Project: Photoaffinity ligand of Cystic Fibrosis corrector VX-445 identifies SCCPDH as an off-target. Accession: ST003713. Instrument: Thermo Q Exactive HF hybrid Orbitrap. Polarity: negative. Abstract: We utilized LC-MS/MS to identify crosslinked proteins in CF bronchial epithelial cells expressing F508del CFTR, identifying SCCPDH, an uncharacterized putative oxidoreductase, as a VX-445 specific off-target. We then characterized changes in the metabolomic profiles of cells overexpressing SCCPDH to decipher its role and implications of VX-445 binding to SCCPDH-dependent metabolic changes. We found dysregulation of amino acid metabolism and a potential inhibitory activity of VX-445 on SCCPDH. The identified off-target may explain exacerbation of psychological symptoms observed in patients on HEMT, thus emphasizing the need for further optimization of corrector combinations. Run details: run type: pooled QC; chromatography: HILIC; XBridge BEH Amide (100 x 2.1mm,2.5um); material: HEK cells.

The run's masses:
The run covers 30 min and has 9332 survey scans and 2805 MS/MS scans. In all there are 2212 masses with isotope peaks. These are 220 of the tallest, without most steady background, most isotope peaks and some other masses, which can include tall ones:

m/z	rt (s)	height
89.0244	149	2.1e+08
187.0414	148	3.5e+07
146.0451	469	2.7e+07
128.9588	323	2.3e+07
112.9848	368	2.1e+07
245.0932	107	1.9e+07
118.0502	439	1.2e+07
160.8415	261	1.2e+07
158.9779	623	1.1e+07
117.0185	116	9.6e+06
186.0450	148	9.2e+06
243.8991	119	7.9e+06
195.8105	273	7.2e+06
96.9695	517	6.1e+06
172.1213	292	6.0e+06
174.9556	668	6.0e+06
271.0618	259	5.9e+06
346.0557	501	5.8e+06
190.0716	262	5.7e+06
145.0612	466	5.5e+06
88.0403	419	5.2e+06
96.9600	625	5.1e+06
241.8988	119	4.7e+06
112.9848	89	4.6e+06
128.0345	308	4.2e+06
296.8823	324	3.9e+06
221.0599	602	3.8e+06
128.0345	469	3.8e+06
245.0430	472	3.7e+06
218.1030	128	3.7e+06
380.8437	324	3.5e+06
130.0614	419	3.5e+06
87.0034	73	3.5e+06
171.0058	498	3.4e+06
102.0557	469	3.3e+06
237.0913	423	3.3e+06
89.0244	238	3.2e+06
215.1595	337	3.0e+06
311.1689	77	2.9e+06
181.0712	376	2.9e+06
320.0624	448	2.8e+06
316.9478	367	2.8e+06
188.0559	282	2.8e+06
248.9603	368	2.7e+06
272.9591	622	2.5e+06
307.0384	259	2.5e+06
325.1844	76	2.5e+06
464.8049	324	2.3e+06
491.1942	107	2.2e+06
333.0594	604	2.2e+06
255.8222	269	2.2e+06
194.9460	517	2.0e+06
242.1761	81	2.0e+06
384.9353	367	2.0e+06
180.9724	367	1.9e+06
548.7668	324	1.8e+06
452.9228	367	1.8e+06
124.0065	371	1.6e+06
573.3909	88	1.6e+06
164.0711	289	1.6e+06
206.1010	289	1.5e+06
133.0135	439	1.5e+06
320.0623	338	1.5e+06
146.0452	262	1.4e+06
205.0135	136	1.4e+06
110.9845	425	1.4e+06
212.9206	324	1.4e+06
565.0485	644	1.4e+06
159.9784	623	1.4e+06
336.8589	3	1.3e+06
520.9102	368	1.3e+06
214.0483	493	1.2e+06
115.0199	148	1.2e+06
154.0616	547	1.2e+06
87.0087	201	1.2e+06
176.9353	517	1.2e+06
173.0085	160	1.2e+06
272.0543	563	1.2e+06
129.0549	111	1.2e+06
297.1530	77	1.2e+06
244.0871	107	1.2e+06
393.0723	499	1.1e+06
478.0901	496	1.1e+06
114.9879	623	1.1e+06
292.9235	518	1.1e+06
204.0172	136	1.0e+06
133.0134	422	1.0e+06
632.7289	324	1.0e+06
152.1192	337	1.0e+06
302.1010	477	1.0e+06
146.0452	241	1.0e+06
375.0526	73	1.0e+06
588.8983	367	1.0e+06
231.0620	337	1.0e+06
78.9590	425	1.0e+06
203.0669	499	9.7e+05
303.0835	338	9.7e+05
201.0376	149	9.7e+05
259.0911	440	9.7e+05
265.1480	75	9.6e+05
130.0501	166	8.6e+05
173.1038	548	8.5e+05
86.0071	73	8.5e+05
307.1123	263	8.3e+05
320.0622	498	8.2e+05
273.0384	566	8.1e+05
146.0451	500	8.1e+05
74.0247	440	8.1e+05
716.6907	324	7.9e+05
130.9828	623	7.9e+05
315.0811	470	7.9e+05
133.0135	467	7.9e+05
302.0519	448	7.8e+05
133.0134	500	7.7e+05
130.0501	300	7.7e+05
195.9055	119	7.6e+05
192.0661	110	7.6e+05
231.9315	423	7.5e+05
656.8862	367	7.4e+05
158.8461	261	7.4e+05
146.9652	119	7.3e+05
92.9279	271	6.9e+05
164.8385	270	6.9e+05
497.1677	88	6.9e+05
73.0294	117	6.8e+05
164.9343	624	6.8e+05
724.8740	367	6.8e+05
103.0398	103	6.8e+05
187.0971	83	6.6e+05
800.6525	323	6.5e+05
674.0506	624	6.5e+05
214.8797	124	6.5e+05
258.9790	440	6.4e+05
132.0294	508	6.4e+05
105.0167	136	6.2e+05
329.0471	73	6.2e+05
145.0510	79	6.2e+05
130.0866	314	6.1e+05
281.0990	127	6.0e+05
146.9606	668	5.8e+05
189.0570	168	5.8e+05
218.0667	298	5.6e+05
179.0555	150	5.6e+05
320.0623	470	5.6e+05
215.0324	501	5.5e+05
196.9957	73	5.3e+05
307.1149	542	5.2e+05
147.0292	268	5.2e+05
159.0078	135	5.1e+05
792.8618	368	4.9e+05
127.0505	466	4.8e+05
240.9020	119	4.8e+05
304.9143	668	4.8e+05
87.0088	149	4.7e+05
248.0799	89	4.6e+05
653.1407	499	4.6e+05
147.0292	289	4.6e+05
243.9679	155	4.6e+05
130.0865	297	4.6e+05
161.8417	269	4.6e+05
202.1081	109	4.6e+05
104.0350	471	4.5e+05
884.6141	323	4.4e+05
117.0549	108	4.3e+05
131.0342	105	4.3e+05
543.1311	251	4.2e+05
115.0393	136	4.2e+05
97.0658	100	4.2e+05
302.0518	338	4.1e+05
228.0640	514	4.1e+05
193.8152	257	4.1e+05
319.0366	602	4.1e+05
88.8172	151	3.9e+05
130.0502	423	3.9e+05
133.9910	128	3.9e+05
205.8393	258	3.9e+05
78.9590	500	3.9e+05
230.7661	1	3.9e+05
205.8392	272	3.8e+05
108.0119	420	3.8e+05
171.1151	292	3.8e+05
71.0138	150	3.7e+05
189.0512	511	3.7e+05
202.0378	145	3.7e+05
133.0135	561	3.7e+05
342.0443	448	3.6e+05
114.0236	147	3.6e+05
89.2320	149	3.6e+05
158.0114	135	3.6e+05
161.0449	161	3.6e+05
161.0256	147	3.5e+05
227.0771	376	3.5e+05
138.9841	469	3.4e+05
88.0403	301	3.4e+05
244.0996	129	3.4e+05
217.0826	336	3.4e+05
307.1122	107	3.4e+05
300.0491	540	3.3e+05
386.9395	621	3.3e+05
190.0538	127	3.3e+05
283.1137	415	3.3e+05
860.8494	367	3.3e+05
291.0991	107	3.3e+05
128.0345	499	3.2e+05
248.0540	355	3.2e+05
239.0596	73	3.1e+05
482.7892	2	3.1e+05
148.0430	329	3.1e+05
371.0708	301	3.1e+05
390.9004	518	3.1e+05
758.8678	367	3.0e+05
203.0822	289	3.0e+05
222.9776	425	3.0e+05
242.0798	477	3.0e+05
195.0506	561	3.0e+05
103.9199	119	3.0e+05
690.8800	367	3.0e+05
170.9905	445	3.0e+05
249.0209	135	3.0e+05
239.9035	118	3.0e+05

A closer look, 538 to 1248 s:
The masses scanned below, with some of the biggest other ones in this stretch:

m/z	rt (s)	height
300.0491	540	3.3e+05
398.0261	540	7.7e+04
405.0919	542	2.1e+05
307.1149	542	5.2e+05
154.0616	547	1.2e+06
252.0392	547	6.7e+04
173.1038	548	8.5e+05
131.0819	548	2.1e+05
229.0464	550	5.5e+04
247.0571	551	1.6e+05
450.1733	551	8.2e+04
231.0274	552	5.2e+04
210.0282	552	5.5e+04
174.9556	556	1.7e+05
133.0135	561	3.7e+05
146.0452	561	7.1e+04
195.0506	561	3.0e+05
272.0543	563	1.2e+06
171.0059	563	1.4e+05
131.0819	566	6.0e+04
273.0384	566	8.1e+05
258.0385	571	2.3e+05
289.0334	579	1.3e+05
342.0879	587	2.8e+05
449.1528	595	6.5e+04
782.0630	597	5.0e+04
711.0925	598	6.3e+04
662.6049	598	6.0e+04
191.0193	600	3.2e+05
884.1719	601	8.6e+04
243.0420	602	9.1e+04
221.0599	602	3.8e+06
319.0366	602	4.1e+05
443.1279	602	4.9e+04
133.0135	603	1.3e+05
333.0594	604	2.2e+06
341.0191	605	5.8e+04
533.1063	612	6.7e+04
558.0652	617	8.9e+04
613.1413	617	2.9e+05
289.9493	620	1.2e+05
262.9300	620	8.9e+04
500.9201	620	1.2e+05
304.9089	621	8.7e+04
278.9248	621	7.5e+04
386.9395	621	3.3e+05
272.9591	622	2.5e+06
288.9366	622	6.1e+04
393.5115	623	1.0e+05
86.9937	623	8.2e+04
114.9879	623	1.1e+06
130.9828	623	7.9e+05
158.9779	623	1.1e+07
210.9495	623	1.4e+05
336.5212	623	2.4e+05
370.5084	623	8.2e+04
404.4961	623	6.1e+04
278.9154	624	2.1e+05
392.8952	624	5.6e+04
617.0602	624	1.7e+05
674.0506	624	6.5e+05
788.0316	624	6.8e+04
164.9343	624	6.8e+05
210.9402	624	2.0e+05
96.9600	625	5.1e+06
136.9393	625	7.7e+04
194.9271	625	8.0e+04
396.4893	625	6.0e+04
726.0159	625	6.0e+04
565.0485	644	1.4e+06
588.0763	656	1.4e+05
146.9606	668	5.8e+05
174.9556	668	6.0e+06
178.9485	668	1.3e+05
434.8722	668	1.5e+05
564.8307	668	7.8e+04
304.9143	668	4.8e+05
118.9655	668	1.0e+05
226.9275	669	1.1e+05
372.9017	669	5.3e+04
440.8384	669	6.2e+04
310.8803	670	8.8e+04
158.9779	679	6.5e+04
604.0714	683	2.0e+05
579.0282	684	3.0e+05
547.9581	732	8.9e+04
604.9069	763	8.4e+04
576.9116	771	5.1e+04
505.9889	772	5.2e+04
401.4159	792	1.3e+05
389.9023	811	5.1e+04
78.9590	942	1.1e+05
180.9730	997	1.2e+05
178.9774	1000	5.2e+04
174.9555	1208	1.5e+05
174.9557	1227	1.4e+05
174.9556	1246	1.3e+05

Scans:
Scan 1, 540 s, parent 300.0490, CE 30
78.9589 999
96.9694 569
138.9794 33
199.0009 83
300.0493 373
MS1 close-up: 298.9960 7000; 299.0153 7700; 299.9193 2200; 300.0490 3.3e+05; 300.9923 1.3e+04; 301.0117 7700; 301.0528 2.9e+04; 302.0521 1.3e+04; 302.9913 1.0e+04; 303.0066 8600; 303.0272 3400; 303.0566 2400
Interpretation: [M-H]- of C8H16NO9P; best candidate, uncertain: N-Acetyl-D-Glucosamine 6-Phosphate, CC(=O)NC1C(O)OC(COP(=O)(O)O)C(O)C1O. (p = 0.61).
Structure candidates for C8H16NO9P [M-H]-, most likely first: N-Acetyl-D-Glucosamine 6-Phosphate, CC(=O)NC1C(O)OC(COP(=O)(O)O)C(O)C1O: 61%; CC(=O)NC(C=O)C(O)C(O)C(O)COP(=O)(O)O: 7%; something else: 32%
Peaks: 78.9589: O3P-; 96.9694: H2O4P-; 199.0009: C4H8O7P- (C4H7NO2 lost); 300.0493: precursor

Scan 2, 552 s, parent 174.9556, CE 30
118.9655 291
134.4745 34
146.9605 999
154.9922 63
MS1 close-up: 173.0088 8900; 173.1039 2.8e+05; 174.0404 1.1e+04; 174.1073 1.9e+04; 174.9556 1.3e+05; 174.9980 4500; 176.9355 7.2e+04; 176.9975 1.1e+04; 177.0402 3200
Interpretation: Likely inorganic or metal-containing ion. (p = 0.80)

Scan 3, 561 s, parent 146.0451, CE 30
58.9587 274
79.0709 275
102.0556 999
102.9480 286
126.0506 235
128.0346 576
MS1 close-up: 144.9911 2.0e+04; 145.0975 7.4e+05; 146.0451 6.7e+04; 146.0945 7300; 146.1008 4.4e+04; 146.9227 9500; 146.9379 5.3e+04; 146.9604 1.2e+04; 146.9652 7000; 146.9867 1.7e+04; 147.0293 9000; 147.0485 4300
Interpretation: Ion formula C5H8NO4-; adduct and structure open. A better scan would help confirm this. (p = 0.97).
Peaks: 102.0556: C4H8NO2- (CO2 lost); 128.0346: C5H6NO3- (H2O lost)

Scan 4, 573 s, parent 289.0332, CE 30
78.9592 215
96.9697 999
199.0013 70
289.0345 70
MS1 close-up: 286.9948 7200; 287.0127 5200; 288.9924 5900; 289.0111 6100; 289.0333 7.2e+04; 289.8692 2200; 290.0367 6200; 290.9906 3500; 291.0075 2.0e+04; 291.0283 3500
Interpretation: Ion C7H14O10P-, likely [M-H]- of C7H15O10P; structure open. (p = 0.98). Class: Organooxygen compounds.
Structure candidates for C7H15O10P [M-H]-, most likely first: O=CC(O)C(O)C(O)C(O)C(O)COP(=O)(O)O: 11%; O=P(O)(O)OCC1OC(O)(CO)C(O)C(O)C1O: 6%; something else: 83%
Peaks: 78.9592: O3P-; 96.9697: H2O4P- (C7H12O6 lost); 199.0013: C4H8O7P- (C3H6O3 lost); 289.0345: precursor

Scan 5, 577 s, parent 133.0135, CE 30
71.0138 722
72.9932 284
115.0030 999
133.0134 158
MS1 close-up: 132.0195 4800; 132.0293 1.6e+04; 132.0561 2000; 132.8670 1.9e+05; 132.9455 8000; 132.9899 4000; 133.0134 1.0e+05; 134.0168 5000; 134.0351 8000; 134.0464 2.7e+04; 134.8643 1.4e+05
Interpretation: Ion formula C4H5O5-; adduct and structure open. (p = 0.92).
Peaks: 71.0138: C3H3O2- (CH2O3 lost); 72.9932: C2HO3- (C2H4O2 lost); 115.0030: C4H3O4- (H2O lost); 133.0134: precursor

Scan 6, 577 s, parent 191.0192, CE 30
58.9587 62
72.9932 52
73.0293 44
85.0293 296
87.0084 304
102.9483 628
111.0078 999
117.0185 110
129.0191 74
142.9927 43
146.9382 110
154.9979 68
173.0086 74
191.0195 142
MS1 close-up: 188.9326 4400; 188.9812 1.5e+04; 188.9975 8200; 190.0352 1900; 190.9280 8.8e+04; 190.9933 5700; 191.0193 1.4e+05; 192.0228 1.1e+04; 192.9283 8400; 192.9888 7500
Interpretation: Citric acid, C6H8O7, [M-H]-, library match (level 2). SMILES O=C(O)CC(O)(CC(=O)O)C(=O)O.
Peaks: 85.0293: C4H5O2- (C2H2O5 lost); 87.0084: C3H3O3- (C3H4O4 lost); 111.0078: C5H3O3- (CH4O4 lost); 129.0191: C5H5O4- (CH2O3 lost); 173.0086: C6H5O6- (H2O lost); 191.0195: precursor

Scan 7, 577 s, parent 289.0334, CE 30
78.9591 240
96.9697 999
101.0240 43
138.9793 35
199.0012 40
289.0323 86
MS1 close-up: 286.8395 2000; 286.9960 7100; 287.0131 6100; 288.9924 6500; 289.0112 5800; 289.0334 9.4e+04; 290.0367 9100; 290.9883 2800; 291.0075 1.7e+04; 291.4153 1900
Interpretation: [M-H]- of C7H15O10P; best candidate, uncertain: Sedoheptulose 7-phosphate, O=C(CO)C(O)C(O)C(O)C(O)COP(=O)(O)O. (p = 0.55).
Structure candidates for C7H15O10P [M-H]-, most likely first: Sedoheptulose 7-phosphate, O=C(CO)C(O)C(O)C(O)C(O)COP(=O)(O)O: 55%; O=P(O)(O)OCC1OC(O)(CO)C(O)C(O)C1O: 5%; something else: 40%
Peaks: 78.9591: O3P-; 96.9697: H2O4P- (C7H12O6 lost); 101.0240: C4H5O3- (C3H9O7P lost); 289.0323: precursor

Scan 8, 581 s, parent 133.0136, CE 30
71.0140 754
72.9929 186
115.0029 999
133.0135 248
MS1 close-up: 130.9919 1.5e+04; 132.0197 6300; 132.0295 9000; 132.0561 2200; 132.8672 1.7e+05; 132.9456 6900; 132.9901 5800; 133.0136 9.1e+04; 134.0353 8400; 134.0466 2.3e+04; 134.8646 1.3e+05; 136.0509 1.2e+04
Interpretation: Ion formula C4H5O5-; adduct and structure open. (p = 0.92).
Peaks: 71.0140: C3H3O2- (CH2O3 lost); 72.9929: C2HO3- (C2H4O2 lost); 115.0029: C4H3O4- (H2O lost); 133.0135: precursor

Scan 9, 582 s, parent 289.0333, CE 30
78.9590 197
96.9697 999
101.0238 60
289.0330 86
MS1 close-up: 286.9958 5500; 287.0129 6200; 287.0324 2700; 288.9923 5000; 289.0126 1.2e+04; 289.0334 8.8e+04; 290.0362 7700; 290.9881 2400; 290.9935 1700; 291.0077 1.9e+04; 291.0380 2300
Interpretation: Ion C7H14O10P-, likely [M-H]- of C7H15O10P; structure open. (p = 0.99).
Peaks: 78.9590: O3P-; 96.9697: H2O4P- (C7H12O6 lost); 101.0238: C4H5O3- (C3H9O7P lost); 289.0330: precursor

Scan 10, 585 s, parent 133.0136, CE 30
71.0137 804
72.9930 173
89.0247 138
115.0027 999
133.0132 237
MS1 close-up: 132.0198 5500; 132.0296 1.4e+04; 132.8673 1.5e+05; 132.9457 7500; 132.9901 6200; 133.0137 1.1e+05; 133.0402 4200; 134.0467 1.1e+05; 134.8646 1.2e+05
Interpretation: Ion formula C4H5O5-; adduct and structure open. (p = 0.92).
Peaks: 71.0137: C3H3O2- (CH2O3 lost); 72.9930: C2HO3- (C2H4O2 lost); 89.0247: C3H5O3- (CO2 lost); 115.0027: C4H3O4- (H2O lost); 133.0132: precursor

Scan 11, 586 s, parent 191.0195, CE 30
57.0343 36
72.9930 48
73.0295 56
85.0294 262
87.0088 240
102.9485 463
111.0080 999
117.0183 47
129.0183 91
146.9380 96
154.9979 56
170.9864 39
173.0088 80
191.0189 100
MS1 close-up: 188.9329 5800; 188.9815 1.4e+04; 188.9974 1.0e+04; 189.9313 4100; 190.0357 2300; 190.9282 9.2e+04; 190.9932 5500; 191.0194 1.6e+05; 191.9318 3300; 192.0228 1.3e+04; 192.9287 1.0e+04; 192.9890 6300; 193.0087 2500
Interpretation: Putatively Citric acid (C6H8O7, [M-H]-): O=C(O)CC(O)(CC(=O)O)C(=O)O.
Peaks: 57.0343: C3H5O- (C3H2O6 lost); 85.0294: C4H5O2- (C2H2O5 lost); 87.0088: C3H3O3- (C3H4O4 lost); 111.0080: C5H3O3- (CH4O4 lost); 129.0183: C5H5O4- (CH2O3 lost); 173.0088: C6H5O6- (H2O lost); 191.0189: precursor

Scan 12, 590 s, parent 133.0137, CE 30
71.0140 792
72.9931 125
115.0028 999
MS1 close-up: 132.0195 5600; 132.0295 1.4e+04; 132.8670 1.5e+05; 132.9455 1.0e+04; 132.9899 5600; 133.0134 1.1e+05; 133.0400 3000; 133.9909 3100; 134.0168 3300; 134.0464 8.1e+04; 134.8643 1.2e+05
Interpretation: Ion formula C4H5O5-; adduct and structure open. (p = 0.92).
Peaks: 71.0140: C3H3O2- (CH2O3 lost); 72.9931: C2HO3- (C2H4O2 lost); 115.0028: C4H3O4- (H2O lost)

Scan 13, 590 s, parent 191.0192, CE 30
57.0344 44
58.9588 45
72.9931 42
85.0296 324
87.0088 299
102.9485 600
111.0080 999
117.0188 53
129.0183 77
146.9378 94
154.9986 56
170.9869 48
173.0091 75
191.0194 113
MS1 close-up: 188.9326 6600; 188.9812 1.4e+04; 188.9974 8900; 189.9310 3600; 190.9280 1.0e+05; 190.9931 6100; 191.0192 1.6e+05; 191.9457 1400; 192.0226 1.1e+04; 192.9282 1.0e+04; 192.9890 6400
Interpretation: C6H8O7, seen as [M-H]-. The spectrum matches Citric acid, O=C(O)CC(O)(CC(=O)O)C(=O)O (MSI level 2).
Peaks: 57.0344: C3H5O- (C3H2O6 lost); 85.0296: C4H5O2- (C2H2O5 lost); 87.0088: C3H3O3- (C3H4O4 lost); 111.0080: C5H3O3- (CH4O4 lost); 129.0183: C5H5O4- (CH2O3 lost); 173.0091: C6H5O6- (H2O lost); 191.0194: precursor

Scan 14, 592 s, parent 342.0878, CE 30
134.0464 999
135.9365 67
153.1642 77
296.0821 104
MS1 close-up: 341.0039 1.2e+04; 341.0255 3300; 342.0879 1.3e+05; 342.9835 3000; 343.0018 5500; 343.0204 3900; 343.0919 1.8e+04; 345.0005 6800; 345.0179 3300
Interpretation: Ion formula C12H16N5O5S-; adduct and structure open. (p = 0.91).
Peaks: 296.0821: C11H14N5O3S- (CH2O2 lost)

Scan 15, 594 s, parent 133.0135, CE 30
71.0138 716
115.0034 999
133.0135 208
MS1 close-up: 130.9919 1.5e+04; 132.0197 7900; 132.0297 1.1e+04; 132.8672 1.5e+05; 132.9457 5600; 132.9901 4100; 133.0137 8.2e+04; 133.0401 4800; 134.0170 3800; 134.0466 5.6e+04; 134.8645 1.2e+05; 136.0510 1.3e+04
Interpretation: Ion formula C4H5O5-; adduct and structure open. (p = 0.92).
Peaks: 71.0138: C3H3O2- (CH2O3 lost); 115.0034: C4H3O4- (H2O lost); 133.0135: precursor

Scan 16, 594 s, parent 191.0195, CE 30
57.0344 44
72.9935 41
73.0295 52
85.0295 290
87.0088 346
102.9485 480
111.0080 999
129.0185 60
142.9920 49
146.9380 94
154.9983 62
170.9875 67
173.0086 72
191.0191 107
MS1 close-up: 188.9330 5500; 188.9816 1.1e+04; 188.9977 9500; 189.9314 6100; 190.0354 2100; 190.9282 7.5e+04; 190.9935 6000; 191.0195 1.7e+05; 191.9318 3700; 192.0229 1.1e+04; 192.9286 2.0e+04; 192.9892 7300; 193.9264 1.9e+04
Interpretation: C6H8O7, seen as [M-H]-. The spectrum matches Citric acid, OC(=O)C(O)(CC(=O)O)CC(=O)O (MSI level 2).
Peaks: 57.0344: C3H5O- (C3H2O6 lost); 85.0295: C4H5O2- (C2H2O5 lost); 87.0088: C3H3O3- (C3H4O4 lost); 111.0080: C5H3O3- (CH4O4 lost); 129.0185: C5H5O4- (CH2O3 lost); 173.0086: C6H5O6- (H2O lost); 191.0191: precursor

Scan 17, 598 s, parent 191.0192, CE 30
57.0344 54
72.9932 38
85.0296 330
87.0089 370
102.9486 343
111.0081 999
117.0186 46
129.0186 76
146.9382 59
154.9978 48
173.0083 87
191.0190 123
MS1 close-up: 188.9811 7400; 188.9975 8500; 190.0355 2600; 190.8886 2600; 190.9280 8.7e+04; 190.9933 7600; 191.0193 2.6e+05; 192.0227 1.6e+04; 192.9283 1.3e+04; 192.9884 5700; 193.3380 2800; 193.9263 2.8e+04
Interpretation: [M-H]- of Citric acid (C6H8O7); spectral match. O=C(O)CC(O)(CC(=O)O)C(=O)O.
Peaks: 57.0344: C3H5O- (C3H2O6 lost); 85.0296: C4H5O2- (C2H2O5 lost); 87.0089: C3H3O3- (C3H4O4 lost); 111.0081: C5H3O3- (CH4O4 lost); 129.0186: C5H5O4- (CH2O3 lost); 173.0083: C6H5O6- (H2O lost); 191.0190: precursor

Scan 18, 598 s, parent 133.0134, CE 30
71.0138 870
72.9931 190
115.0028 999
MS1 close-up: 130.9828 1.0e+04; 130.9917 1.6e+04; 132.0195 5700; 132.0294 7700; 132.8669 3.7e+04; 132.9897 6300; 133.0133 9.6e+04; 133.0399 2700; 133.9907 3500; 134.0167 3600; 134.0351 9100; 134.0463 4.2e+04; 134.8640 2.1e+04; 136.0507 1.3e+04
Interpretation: Ion formula C4H5O5-; adduct and structure open. (p = 0.92).
Peaks: 71.0138: C3H3O2- (CH2O3 lost); 72.9931: C2HO3- (C2H4O2 lost); 115.0028: C4H3O4- (H2O lost)

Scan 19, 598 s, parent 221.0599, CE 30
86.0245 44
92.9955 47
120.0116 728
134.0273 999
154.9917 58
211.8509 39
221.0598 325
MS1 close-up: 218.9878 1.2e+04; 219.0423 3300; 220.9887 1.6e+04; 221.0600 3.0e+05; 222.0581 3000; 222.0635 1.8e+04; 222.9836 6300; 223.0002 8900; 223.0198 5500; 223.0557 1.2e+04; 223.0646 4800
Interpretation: Cystathionine, NC(CCSCC(N)C(=O)O)C(=O)O; C7H14N2O4S, [M-H]-. No standard was run. (p = 0.95).
Structure candidates for C7H14N2O4S [M-H]-, most likely first: Cystathionine, NC(CCSCC(N)C(=O)O)C(=O)O: 95%; something else: 5%
Peaks: 86.0245: C3H4NO2- (C4H9NO2S lost); 120.0116: C3H6NO2S- (C4H7NO2 lost); 134.0273: C4H8NO2S- (C3H5NO2 lost); 154.9917: C5H3N2O2S-; 221.0598: precursor

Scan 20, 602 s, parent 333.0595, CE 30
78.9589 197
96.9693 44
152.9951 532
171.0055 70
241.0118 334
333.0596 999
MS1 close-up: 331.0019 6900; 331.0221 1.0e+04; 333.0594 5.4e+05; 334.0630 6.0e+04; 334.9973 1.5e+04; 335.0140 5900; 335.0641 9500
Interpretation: Ion C9H18O11P-, likely [M-H]- of C9H19O11P; structure open. (p = 1.00).
Structure candidates for C9H19O11P [M-H]-, most likely first: Glycerylphosphoinositol, O=P(O)(OCC(O)CO)OC1C(O)C(O)C(O)C(O)C1O: 49%; O=P(O)(OCC(O)CO)OC1OC(CO)C(O)C(O)C1O: 7%; O=P(O)(OC(CO)CO)OC1C(O)C(O)C(O)C(O)C1O (in silico): 3%; something else: 41%
Peaks: 78.9589: O3P-; 96.9693: H2O4P-; 152.9951: C3H6O5P- (C6H12O6 lost); 171.0055: C3H8O6P- (C6H10O5 lost); 241.0118: C6H10O8P- (C3H8O3 lost); 333.0596: precursor

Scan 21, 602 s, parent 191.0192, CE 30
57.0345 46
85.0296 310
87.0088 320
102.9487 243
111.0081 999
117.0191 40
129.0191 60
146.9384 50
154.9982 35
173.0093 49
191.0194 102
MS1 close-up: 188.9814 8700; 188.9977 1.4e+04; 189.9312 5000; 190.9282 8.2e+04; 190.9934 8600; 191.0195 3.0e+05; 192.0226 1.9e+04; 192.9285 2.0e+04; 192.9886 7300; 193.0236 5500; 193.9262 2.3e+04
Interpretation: [M-H]-, C6H8O7, O=C(O)CC(O)(CC(=O)O)C(=O)O, Citric acid [level 2].
Peaks: 57.0345: C3H5O- (C3H2O6 lost); 85.0296: C4H5O2- (C2H2O5 lost); 87.0088: C3H3O3- (C3H4O4 lost); 111.0081: C5H3O3- (CH4O4 lost); 129.0191: C5H5O4- (CH2O3 lost); 173.0093: C6H5O6- (H2O lost); 191.0194: precursor

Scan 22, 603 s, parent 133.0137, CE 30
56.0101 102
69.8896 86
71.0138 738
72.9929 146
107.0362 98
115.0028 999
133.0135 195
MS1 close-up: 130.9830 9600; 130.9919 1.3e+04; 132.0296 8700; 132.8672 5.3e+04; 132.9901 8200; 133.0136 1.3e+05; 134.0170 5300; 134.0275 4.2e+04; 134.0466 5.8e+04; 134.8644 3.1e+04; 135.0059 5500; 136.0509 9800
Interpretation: Ion formula C4H5O5-; adduct and structure open. (p = 0.92).
Peaks: 71.0138: C3H3O2- (CH2O3 lost); 72.9929: C2HO3- (C2H4O2 lost); 115.0028: C4H3O4- (H2O lost); 133.0135: precursor

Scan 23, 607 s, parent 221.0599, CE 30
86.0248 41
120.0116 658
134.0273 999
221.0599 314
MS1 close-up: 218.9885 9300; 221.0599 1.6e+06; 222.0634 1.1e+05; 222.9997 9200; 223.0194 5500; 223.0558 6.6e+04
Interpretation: Cystathionine, NC(CCSCC(N)C(=O)O)C(=O)O; C7H14N2O4S, [M-H]-. No standard was run. (p = 0.96).
Structure candidates for C7H14N2O4S [M-H]-, most likely first: Cystathionine, NC(CCSCC(N)C(=O)O)C(=O)O: 96%; something else: 4%
Peaks: 86.0248: C3H4NO2- (C4H9NO2S lost); 120.0116: C3H6NO2S- (C4H7NO2 lost); 134.0273: C4H8NO2S- (C3H5NO2 lost); 221.0599: precursor

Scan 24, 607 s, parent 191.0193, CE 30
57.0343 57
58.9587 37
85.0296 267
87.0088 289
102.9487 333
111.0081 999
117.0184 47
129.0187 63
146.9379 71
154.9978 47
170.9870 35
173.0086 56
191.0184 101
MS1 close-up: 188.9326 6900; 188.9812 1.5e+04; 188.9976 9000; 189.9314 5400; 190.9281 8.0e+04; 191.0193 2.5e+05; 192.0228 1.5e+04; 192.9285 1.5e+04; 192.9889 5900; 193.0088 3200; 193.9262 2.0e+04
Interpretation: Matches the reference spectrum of Citric acid. Formula C6H8O7, ion [M-H]-, structure O=C(O)CC(O)(CC(=O)O)C(=O)O.
Peaks: 57.0343: C3H5O- (C3H2O6 lost); 85.0296: C4H5O2- (C2H2O5 lost); 87.0088: C3H3O3- (C3H4O4 lost); 111.0081: C5H3O3- (CH4O4 lost); 129.0187: C5H5O4- (CH2O3 lost); 173.0086: C6H5O6- (H2O lost); 191.0184: precursor

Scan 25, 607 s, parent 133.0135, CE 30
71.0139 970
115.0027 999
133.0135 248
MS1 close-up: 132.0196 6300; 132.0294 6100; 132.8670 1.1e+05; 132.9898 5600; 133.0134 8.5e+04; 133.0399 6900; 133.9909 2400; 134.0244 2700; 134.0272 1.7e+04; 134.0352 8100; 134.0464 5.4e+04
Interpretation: Ion formula C4H5O5-; adduct and structure open. (p = 0.92).
Peaks: 71.0139: C3H3O2- (CH2O3 lost); 115.0027: C4H3O4- (H2O lost); 133.0135: precursor

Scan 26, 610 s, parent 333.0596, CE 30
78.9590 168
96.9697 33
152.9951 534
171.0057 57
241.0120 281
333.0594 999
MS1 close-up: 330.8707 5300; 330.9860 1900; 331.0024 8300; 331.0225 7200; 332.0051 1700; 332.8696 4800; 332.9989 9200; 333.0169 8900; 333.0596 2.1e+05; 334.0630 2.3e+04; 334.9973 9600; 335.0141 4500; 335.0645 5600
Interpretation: Ion C9H18O11P-, likely [M-H]- of C9H19O11P; structure open. (p = 1.00).
Structure candidates for C9H19O11P [M-H]-, most likely first: Glycerylphosphoinositol, O=P(O)(OCC(O)CO)OC1C(O)C(O)C(O)C(O)C1O: 49%; O=P(O)(OCC(O)CO)OC1OC(CO)C(O)C(O)C1O: 7%; O=P(O)(OC(CO)CO)OC1C(O)C(O)C(O)C(O)C1O (in silico): 3%; something else: 41%
Peaks: 78.9590: O3P-; 96.9697: H2O4P-; 152.9951: C3H6O5P- (C6H12O6 lost); 171.0057: C3H8O6P- (C6H10O5 lost); 241.0120: C6H10O8P- (C3H8O3 lost); 333.0594: precursor

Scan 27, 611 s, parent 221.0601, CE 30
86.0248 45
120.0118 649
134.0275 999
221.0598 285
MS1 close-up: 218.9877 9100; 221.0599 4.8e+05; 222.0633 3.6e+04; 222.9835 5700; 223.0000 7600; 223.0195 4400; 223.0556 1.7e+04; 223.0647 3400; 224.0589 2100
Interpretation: Cystathionine, NC(CCSCC(N)C(=O)O)C(=O)O; C7H14N2O4S, [M-H]-. No standard was run. (p = 0.96).
Structure candidates for C7H14N2O4S [M-H]-, most likely first: Cystathionine, NC(CCSCC(N)C(=O)O)C(=O)O: 96%; something else: 4%
Peaks: 86.0248: C3H4NO2- (C4H9NO2S lost); 120.0118: C3H6NO2S- (C4H7NO2 lost); 134.0275: C4H8NO2S- (C3H5NO2 lost); 221.0598: precursor

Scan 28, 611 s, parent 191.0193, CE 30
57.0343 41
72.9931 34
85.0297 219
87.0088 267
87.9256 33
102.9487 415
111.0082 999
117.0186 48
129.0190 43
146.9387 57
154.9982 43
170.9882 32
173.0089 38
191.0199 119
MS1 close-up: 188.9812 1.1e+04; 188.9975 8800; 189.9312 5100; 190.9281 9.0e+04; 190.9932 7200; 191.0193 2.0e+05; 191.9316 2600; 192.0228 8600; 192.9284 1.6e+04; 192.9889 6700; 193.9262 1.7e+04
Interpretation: [M-H]- of Citric acid (C6H8O7); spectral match. O=C(O)CC(O)(CC(=O)O)C(=O)O Stereochemistry is not determined.
Peaks: 57.0343: C3H5O- (C3H2O6 lost); 85.0297: C4H5O2- (C2H2O5 lost); 87.0088: C3H3O3- (C3H4O4 lost); 111.0082: C5H3O3- (CH4O4 lost); 129.0190: C5H5O4- (CH2O3 lost); 173.0089: C6H5O6- (H2O lost); 191.0199: precursor

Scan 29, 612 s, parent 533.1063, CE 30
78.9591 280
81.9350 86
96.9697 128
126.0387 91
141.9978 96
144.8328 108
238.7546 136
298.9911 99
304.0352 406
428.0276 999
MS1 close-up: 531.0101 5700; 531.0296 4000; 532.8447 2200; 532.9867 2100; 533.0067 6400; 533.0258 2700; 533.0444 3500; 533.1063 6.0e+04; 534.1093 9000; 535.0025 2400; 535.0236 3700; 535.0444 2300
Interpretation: Likely Citicoline, C[N+](C)(C)CCOP(=O)(O)OP(=O)([O-])OCC1OC(n2ccc(N)nc2=O)C(O)C1O or a close isomer (C14H26N4O11P2, [M+HCOO]-). (p = 0.87).
Structure candidates for C14H26N4O11P2 [M+HCOO]-, most likely first: Citicoline, C[N+](C)(C)CCOP(=O)(O)OP(=O)([O-])OCC1OC(n2ccc(N)nc2=O)C(O)C1O: 46%; something else: 54%
Peaks: 78.9591: O3P-; 96.9697: H2O4P-; 428.0276: C11H16N3O11P2- (C4H11NO2 lost)

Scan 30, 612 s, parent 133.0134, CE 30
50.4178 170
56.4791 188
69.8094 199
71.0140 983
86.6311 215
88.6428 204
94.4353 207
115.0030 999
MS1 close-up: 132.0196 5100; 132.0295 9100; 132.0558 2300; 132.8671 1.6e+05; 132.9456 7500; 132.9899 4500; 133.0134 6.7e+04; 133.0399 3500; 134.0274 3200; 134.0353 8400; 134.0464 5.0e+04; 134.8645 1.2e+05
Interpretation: Ion formula C4H5O5-; adduct and structure open. (p = 0.92) The spectrum may be mixed.
Peaks: 71.0140: C3H3O2- (CH2O3 lost); 115.0030: C4H3O4- (H2O lost)

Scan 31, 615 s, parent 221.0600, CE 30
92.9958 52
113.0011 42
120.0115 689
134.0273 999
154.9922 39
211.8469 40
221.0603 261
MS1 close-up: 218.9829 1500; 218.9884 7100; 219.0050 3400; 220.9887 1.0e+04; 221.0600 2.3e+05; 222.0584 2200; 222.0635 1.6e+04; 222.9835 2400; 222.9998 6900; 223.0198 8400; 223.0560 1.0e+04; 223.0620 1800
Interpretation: Cystathionine, NC(CCSCC(N)C(=O)O)C(=O)O; C7H14N2O4S, [M-H]-. No standard was run. (p = 0.96).
Structure candidates for C7H14N2O4S [M-H]-, most likely first: Cystathionine, NC(CCSCC(N)C(=O)O)C(=O)O: 96%; something else: 4%
Peaks: 120.0115: C3H6NO2S- (C4H7NO2 lost); 134.0273: C4H8NO2S- (C3H5NO2 lost); 221.0603: precursor

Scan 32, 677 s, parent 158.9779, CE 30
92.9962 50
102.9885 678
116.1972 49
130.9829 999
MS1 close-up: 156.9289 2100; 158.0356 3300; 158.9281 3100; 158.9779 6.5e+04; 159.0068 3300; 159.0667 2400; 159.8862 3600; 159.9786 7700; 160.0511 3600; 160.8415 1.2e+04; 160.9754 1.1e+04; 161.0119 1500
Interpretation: Probably not a sample metabolite as such: magnesium adduct ion, MgC3H3O6-. A better scan would help confirm this. (p = 0.84)

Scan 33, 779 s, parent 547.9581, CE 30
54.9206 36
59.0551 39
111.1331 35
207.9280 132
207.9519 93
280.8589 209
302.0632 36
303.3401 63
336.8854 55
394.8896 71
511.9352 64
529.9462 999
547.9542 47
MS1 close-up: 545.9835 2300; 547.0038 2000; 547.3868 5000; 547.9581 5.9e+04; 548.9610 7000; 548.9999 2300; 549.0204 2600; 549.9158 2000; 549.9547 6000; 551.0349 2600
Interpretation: Likely inorganic or metal-containing ion. (p = 0.80)

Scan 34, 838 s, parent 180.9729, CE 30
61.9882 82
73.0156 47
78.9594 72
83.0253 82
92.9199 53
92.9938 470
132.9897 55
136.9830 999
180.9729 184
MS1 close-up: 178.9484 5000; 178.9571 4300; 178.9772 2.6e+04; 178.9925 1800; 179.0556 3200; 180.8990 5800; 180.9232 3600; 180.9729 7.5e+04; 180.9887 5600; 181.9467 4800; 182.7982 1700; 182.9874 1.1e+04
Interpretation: Likely inorganic or metal-containing ion. (p = 0.80)

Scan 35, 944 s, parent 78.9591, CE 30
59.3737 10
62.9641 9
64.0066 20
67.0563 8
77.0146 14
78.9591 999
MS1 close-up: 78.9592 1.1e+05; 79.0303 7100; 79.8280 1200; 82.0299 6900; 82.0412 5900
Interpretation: Tentative composition CClO2-.

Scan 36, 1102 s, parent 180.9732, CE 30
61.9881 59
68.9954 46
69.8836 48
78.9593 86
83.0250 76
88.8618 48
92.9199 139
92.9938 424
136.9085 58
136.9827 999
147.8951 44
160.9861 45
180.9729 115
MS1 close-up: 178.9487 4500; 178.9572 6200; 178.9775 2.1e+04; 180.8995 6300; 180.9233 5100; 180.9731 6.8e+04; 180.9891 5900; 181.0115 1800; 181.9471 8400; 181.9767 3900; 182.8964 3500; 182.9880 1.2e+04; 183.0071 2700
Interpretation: Likely inorganic or metal-containing ion. (p = 0.80)

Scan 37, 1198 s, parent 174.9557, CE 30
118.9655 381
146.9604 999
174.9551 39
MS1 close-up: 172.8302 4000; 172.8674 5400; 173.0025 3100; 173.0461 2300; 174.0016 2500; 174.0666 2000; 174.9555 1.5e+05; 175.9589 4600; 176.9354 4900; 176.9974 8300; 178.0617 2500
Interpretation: Likely inorganic or metal-containing ion. (p = 0.65)

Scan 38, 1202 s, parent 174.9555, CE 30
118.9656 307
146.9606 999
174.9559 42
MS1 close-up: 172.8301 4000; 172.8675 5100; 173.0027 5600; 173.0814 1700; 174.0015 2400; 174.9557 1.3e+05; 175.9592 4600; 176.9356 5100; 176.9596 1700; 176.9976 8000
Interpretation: Likely inorganic or metal-containing ion. (p = 0.65)

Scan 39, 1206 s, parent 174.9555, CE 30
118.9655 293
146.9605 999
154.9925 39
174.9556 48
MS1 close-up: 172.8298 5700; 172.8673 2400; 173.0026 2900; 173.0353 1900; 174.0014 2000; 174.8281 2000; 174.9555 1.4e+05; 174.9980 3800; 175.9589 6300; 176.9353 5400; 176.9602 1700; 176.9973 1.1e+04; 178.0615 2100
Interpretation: Likely inorganic or metal-containing ion. (p = 0.65)

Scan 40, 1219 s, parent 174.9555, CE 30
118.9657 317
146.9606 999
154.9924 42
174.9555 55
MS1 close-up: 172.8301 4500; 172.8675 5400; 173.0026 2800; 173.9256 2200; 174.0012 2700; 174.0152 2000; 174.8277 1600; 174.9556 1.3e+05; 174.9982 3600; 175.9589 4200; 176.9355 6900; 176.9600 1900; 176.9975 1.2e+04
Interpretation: Likely inorganic or metal-containing ion. A better scan would help confirm this. (p = 0.78)

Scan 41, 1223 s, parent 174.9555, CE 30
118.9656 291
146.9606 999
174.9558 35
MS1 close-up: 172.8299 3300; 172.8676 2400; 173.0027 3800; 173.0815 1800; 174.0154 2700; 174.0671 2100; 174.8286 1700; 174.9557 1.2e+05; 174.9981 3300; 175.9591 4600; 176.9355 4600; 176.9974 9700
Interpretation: Likely inorganic or metal-containing ion. (p = 0.65)

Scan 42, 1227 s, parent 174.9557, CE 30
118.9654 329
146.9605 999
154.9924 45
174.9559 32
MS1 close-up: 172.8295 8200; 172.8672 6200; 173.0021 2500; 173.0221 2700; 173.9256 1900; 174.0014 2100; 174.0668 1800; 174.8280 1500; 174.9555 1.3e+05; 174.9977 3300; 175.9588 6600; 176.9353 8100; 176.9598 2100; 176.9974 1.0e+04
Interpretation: Likely inorganic or metal-containing ion. (p = 0.65)

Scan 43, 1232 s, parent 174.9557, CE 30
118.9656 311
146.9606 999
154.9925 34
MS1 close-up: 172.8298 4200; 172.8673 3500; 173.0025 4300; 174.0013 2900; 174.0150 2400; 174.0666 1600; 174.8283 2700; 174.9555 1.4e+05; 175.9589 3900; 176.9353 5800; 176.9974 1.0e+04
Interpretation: Likely inorganic or metal-containing ion. A better scan would help confirm this. (p = 0.78)

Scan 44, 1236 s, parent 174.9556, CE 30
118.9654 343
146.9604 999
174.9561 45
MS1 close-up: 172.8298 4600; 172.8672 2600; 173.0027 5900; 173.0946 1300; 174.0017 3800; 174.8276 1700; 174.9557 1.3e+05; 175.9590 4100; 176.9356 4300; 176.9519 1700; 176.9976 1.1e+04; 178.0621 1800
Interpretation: Likely inorganic or metal-containing ion. A better scan would help confirm this. (p = 0.78)

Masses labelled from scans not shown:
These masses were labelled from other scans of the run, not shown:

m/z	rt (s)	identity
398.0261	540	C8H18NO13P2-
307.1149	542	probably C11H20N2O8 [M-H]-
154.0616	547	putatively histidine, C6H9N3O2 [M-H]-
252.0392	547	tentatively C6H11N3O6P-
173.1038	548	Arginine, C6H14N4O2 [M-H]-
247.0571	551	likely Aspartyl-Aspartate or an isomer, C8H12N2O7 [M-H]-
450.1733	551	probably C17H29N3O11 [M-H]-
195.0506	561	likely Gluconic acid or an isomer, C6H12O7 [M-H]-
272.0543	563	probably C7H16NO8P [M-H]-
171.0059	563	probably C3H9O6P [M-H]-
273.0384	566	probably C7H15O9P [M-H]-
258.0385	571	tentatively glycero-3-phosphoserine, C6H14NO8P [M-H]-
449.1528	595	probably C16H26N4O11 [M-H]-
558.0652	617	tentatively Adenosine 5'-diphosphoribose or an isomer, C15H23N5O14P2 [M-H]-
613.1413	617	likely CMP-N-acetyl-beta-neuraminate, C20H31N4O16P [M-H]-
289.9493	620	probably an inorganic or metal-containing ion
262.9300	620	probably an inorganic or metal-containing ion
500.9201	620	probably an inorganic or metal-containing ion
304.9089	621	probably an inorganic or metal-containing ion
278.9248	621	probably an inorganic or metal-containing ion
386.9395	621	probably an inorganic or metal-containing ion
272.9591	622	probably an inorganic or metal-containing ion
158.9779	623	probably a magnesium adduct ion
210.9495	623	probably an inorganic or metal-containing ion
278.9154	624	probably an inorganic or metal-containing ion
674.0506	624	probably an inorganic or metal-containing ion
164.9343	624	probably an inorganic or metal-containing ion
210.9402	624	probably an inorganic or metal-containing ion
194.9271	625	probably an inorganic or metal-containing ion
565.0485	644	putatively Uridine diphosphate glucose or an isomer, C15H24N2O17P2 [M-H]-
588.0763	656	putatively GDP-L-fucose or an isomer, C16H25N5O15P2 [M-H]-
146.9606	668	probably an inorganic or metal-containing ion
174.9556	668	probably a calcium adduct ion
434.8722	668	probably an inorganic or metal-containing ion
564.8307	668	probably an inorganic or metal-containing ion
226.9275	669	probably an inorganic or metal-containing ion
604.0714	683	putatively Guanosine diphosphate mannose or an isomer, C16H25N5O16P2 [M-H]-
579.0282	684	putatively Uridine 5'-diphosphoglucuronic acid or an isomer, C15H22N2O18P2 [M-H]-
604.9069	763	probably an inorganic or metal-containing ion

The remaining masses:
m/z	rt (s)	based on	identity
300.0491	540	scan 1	tentatively N-Acetyl-D-Glucosamine 6-Phosphate, C8H16NO9P [M-H]-
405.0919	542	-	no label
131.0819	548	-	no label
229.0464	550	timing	probably [M-H-H2O]- of the molecule that gives 247.0571 (likely Aspartyl-Aspartate or an isomer)
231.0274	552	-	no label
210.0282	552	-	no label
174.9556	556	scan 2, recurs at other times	probably an inorganic or metal-containing ion (perhaps background, or a peak's tail)
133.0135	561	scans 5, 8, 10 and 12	C4H5O5-
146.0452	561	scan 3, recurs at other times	probably C5H8NO4- (perhaps background, or a peak's tail)
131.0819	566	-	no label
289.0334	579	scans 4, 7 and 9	tentatively Sedoheptulose 7-phosphate, C7H15O10P [M-H]-
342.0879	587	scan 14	C12H16N5O5S-
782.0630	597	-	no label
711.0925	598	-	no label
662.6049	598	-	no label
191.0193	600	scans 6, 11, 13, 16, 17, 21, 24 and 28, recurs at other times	putatively Citric acid, C6H8O7 [M-H]- (perhaps background, or a peak's tail)
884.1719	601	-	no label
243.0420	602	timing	probably [M+Na-2H]- of the molecule that gives 221.0599 (Cystathionine)
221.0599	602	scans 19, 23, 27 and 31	Cystathionine, C7H14N2O4S [M-H]-
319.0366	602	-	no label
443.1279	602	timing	probably [2M-H]- of the molecule that gives 221.0599 (Cystathionine)
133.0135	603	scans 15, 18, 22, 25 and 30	C4H5O5-
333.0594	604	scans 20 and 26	probably C9H19O11P [M-H]-
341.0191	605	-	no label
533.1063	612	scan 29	likely Citicoline or an isomer, C14H26N4O11P2 [M+HCOO]-
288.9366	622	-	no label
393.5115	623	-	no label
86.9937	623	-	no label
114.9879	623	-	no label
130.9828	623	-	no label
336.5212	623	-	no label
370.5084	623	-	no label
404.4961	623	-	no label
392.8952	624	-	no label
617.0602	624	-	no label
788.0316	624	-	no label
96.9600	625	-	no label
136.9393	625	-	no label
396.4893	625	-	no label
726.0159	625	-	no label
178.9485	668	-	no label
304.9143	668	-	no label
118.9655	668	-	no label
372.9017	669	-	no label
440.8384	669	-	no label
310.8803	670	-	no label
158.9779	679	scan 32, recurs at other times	probably a magnesium adduct ion (perhaps background, or a peak's tail)
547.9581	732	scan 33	probably an inorganic or metal-containing ion
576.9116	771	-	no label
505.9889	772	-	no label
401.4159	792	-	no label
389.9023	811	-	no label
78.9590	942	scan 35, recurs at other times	tentatively CClO2- (perhaps background, or a peak's tail)
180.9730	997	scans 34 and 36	probably an inorganic or metal-containing ion
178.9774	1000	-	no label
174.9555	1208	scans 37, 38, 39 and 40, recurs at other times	probably an inorganic or metal-containing ion (perhaps background, or a peak's tail)
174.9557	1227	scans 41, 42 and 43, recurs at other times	probably an inorganic or metal-containing ion (perhaps background, or a peak's tail)
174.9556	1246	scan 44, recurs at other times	probably an inorganic or metal-containing ion (perhaps background, or a peak's tail)

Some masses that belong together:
- At 551 s, 2 masses probably come from one molecule, likely Aspartyl-Aspartate or an isomer (C8H12N2O7): 247.0571 [M-H]- and 229.0464 [M-H-H2O]-.
- At 602 s, 3 masses probably come from one molecule, Cystathionine (C7H14N2O4S): 221.0599 [M-H]-, 243.0420 [M+Na-2H]- and 443.1279 [2M-H]-.